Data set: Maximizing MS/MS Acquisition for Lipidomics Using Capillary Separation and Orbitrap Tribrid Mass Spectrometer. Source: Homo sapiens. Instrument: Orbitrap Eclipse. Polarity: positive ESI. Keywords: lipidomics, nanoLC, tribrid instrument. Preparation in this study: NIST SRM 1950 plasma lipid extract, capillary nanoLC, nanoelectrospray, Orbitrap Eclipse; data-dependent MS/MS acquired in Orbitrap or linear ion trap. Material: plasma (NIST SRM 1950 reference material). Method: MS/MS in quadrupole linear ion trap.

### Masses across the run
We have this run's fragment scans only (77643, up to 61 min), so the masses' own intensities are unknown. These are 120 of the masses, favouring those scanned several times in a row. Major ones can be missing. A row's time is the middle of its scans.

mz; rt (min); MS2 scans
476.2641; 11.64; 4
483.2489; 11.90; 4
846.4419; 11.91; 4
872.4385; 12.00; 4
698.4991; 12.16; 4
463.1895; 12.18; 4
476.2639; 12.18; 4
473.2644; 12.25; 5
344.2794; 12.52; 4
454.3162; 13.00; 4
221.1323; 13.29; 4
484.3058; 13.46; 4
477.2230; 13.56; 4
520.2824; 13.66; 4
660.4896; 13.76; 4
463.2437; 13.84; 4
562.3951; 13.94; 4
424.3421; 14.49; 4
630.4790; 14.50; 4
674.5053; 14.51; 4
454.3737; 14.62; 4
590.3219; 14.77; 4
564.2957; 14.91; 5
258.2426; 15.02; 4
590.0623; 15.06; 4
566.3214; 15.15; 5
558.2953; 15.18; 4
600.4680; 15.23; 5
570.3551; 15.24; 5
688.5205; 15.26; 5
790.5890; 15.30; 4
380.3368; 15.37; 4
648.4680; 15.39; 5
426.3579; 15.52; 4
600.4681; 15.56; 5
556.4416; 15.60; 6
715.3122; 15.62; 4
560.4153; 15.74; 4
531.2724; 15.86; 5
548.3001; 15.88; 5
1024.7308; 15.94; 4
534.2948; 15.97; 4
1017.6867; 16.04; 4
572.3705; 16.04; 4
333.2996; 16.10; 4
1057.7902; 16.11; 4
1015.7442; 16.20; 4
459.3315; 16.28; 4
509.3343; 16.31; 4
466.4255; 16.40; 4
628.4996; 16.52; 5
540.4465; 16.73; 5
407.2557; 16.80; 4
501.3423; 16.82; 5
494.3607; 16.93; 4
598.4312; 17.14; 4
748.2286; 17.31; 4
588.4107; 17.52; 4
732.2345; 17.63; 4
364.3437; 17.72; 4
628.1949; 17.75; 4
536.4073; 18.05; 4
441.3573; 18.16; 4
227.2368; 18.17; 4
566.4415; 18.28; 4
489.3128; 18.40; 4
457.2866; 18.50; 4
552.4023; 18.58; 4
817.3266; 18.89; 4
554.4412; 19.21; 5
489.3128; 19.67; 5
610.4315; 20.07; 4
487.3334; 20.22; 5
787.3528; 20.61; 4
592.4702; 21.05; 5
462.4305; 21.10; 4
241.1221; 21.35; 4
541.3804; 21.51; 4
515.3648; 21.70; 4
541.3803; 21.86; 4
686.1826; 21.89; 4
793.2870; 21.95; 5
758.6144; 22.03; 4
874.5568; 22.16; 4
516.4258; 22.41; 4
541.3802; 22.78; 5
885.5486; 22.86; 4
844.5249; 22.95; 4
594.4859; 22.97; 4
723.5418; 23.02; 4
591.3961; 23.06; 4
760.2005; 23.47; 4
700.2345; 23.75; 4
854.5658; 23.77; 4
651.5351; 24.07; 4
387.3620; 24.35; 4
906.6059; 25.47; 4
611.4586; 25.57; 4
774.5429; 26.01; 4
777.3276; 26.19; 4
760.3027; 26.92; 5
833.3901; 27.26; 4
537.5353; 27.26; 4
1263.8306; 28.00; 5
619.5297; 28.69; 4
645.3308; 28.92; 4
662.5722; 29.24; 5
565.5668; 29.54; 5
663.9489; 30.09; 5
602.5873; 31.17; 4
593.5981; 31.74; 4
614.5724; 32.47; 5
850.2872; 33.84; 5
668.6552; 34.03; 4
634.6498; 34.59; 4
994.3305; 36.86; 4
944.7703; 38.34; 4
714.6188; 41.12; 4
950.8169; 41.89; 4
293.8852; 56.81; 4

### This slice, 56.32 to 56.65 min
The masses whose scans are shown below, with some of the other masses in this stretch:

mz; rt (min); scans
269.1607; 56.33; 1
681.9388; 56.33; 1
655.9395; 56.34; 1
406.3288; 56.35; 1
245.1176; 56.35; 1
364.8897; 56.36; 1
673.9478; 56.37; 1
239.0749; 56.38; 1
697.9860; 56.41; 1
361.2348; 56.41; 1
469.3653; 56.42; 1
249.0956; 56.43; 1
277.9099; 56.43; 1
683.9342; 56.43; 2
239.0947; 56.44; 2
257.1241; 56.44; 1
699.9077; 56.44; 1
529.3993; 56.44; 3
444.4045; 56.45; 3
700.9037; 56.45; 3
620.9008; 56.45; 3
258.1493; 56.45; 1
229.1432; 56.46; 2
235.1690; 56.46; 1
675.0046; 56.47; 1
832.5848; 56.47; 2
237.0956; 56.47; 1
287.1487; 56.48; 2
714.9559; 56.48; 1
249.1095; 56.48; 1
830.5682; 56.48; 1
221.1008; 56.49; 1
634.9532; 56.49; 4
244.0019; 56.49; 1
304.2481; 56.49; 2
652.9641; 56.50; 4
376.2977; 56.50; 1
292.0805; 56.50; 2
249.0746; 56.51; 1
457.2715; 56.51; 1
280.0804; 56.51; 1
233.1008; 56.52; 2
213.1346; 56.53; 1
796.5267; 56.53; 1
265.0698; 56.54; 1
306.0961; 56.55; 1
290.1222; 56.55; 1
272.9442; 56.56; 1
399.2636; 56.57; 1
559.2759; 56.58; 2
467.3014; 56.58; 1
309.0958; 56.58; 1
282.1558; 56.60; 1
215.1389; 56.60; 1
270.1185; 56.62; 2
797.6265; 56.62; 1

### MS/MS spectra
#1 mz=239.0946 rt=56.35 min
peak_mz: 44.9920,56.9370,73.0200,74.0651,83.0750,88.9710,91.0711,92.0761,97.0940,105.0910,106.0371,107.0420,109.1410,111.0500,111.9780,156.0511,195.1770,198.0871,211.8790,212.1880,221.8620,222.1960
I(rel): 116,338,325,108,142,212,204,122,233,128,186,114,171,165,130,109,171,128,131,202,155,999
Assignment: Formula: undetermined. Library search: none.

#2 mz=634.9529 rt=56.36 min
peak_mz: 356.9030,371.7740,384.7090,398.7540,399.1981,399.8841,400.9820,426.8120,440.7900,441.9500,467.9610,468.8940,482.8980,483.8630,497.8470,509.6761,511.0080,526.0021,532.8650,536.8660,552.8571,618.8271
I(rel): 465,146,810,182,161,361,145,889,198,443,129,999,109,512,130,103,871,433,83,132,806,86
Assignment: Reads as inorganic or metal-containing ion.

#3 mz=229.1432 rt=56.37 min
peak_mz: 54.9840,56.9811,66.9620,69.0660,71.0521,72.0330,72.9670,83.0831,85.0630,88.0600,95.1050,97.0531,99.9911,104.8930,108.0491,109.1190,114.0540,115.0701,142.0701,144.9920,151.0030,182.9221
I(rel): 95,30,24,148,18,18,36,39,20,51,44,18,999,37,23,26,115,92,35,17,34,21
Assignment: Tentative composition C12H21O4+. This ion alone may not settle the call. Some main peaks are unassigned, so the spectrum may be mixed.

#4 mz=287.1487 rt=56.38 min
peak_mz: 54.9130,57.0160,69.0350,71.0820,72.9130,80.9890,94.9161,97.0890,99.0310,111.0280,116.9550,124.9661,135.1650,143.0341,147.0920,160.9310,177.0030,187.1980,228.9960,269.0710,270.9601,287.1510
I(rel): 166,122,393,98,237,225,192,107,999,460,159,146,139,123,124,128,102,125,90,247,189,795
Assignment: Formula: undetermined. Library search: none.

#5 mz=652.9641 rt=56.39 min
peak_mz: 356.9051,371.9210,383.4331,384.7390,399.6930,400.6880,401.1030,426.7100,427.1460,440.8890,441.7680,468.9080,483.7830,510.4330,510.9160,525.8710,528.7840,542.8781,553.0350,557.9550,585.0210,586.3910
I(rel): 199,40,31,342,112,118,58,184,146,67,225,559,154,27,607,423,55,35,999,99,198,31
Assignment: Reads as inorganic or metal-containing ion.

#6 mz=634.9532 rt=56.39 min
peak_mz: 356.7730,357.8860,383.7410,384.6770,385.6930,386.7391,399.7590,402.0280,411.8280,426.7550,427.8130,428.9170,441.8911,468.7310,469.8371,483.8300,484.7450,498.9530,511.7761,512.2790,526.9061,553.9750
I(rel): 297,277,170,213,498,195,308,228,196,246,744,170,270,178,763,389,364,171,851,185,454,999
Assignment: Reads as inorganic or metal-containing ion.

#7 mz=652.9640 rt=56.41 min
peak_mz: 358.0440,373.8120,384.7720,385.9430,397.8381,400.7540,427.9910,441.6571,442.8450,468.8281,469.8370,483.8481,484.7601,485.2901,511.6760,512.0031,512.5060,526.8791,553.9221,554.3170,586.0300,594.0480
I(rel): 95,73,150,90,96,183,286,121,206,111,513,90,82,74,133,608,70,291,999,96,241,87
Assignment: Reads as inorganic or metal-containing ion.

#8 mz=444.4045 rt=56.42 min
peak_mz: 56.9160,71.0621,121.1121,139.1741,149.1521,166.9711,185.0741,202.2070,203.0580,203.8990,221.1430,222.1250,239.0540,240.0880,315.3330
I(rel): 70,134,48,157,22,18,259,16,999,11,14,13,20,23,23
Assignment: Composition C26H54NO4+; not identified further. A better scan would help confirm this.

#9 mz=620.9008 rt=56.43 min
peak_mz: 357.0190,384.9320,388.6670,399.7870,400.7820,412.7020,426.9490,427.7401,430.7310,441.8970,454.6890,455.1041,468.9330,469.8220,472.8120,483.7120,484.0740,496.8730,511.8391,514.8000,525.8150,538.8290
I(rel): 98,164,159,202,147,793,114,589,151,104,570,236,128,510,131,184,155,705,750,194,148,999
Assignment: Reads as inorganic or metal-containing ion.

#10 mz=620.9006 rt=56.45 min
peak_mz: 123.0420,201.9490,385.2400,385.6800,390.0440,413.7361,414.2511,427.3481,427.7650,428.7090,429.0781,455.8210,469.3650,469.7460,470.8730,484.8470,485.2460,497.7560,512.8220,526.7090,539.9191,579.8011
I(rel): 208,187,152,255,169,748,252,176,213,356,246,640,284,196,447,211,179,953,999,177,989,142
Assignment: Reads as inorganic or metal-containing ion.

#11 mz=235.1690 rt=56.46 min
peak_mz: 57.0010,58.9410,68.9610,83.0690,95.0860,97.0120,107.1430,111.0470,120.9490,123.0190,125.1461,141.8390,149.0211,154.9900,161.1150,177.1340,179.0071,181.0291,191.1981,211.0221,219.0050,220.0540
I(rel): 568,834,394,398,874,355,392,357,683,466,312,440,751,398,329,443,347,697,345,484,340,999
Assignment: Tentative composition C15H23O2+. Some main peaks are unassigned, so the spectrum may be mixed.

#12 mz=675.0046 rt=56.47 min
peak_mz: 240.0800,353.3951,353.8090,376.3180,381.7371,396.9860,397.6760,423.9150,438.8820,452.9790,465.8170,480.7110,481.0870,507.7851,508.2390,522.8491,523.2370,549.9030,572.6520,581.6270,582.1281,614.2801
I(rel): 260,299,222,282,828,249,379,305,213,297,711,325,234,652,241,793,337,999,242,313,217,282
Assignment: Reads as inorganic or metal-containing ion.

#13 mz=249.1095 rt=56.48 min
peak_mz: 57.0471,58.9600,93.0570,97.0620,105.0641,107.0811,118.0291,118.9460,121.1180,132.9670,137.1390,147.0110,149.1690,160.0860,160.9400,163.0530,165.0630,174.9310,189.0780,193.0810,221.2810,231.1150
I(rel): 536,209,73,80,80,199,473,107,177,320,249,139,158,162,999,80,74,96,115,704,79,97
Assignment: Composition C12H18NaO4+; not identified further. This ion alone may not settle the call. Some main peaks are unassigned, so the spectrum may be mixed.

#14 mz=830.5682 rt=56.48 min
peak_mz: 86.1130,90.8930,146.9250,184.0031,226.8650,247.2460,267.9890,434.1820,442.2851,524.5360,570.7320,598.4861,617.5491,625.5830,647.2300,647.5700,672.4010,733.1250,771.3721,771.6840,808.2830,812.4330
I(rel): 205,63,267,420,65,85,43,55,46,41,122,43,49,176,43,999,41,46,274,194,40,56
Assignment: A weak lead: PC 38:5, C46H82NO8P, [M+Na]+. This ion alone may not settle the call.
Assigned peaks: 617.5491 = C40H73O4+

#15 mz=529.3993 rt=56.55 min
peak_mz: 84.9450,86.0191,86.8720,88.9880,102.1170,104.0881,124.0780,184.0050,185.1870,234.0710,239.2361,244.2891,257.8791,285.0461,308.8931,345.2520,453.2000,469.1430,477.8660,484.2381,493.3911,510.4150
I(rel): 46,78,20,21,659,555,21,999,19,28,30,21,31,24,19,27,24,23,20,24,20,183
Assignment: Tentative composition C32H53N2O4+. A better scan would help confirm this. Some main peaks are unassigned, so the spectrum may be mixed.

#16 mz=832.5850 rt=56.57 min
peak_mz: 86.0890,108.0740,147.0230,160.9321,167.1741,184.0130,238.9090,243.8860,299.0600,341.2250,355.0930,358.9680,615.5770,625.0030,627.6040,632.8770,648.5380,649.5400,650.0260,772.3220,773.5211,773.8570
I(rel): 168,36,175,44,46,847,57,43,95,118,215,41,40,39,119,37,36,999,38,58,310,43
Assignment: Tentative composition C48H83NO8P+.

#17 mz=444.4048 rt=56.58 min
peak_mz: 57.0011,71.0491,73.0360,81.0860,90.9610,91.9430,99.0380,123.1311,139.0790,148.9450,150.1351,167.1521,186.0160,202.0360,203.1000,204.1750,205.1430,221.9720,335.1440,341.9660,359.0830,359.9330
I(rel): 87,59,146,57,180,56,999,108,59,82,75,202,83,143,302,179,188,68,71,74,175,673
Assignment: Tentative composition C26H54NO4+. Some main peaks are unassigned, so the spectrum may be mixed.

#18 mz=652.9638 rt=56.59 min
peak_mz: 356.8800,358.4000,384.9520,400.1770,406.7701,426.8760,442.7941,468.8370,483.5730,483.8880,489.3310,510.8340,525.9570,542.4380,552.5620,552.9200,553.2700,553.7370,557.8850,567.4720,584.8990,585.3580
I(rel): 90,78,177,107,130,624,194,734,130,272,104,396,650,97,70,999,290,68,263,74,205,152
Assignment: Reads as inorganic or metal-containing ion.

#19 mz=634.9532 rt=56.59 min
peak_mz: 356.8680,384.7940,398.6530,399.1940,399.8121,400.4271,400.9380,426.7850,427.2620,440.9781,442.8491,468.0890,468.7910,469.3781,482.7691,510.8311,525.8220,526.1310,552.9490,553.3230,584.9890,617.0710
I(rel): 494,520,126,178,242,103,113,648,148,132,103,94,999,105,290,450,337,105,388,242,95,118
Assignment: Reads as inorganic or metal-containing ion.

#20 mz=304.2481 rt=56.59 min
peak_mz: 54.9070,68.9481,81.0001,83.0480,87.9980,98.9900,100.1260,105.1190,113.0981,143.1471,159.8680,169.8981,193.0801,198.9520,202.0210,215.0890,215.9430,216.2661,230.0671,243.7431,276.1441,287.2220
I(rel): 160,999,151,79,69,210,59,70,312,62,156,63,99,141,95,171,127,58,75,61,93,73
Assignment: Tentative composition C16H34NO4+. Some main peaks are unassigned, so the spectrum may be mixed.

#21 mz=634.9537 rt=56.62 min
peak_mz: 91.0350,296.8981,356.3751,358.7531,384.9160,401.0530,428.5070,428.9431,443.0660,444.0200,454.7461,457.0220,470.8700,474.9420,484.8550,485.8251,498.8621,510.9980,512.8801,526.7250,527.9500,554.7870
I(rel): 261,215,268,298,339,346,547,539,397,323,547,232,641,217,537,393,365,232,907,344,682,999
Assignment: Reads as inorganic or metal-containing ion.

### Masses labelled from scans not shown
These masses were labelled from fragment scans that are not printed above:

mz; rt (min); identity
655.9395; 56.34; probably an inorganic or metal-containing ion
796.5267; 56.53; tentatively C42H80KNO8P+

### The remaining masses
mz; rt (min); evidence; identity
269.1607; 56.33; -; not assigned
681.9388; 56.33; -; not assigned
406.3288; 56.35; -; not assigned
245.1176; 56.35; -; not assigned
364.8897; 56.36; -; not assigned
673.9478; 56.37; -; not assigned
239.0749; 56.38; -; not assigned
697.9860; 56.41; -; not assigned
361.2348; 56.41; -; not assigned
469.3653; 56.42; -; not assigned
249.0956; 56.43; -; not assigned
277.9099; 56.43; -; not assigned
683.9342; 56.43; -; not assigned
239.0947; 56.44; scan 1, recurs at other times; not assigned (perhaps background, or a peak's tail)
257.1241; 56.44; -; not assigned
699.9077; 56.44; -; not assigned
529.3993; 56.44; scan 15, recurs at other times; tentatively C32H53N2O4+ (the spectrum may be mixed) (perhaps background, or a peak's tail)
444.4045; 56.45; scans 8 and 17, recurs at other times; probably C26H54NO4+ (perhaps background, or a peak's tail)
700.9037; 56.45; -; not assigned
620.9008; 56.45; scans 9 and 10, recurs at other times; probably an inorganic or metal-containing ion (perhaps background, or a peak's tail)
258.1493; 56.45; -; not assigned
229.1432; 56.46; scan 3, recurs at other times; tentatively C12H21O4+ (the spectrum may be mixed) (perhaps background, or a peak's tail)
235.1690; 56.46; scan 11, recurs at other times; tentatively C15H23O2+ (the spectrum may be mixed) (perhaps background, or a peak's tail)
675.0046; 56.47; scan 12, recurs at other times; probably an inorganic or metal-containing ion (perhaps background, or a peak's tail)
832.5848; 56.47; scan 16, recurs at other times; tentatively C48H83NO8P+ (perhaps background, or a peak's tail)
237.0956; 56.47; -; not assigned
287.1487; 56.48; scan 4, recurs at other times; not assigned (perhaps background, or a peak's tail)
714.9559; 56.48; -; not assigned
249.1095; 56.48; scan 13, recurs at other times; probably C12H18NaO4+ (the spectrum may be mixed) (perhaps background, or a peak's tail)
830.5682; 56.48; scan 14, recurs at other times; tentatively PC 38:5, C46H82NO8P [M+Na]+ (perhaps background, or a peak's tail)
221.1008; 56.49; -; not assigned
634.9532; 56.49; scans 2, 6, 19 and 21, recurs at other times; probably an inorganic or metal-containing ion (perhaps background, or a peak's tail)
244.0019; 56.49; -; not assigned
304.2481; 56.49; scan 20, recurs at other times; tentatively C16H34NO4+ (the spectrum may be mixed) (perhaps background, or a peak's tail)
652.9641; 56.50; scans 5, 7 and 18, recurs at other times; probably an inorganic or metal-containing ion (perhaps background, or a peak's tail)
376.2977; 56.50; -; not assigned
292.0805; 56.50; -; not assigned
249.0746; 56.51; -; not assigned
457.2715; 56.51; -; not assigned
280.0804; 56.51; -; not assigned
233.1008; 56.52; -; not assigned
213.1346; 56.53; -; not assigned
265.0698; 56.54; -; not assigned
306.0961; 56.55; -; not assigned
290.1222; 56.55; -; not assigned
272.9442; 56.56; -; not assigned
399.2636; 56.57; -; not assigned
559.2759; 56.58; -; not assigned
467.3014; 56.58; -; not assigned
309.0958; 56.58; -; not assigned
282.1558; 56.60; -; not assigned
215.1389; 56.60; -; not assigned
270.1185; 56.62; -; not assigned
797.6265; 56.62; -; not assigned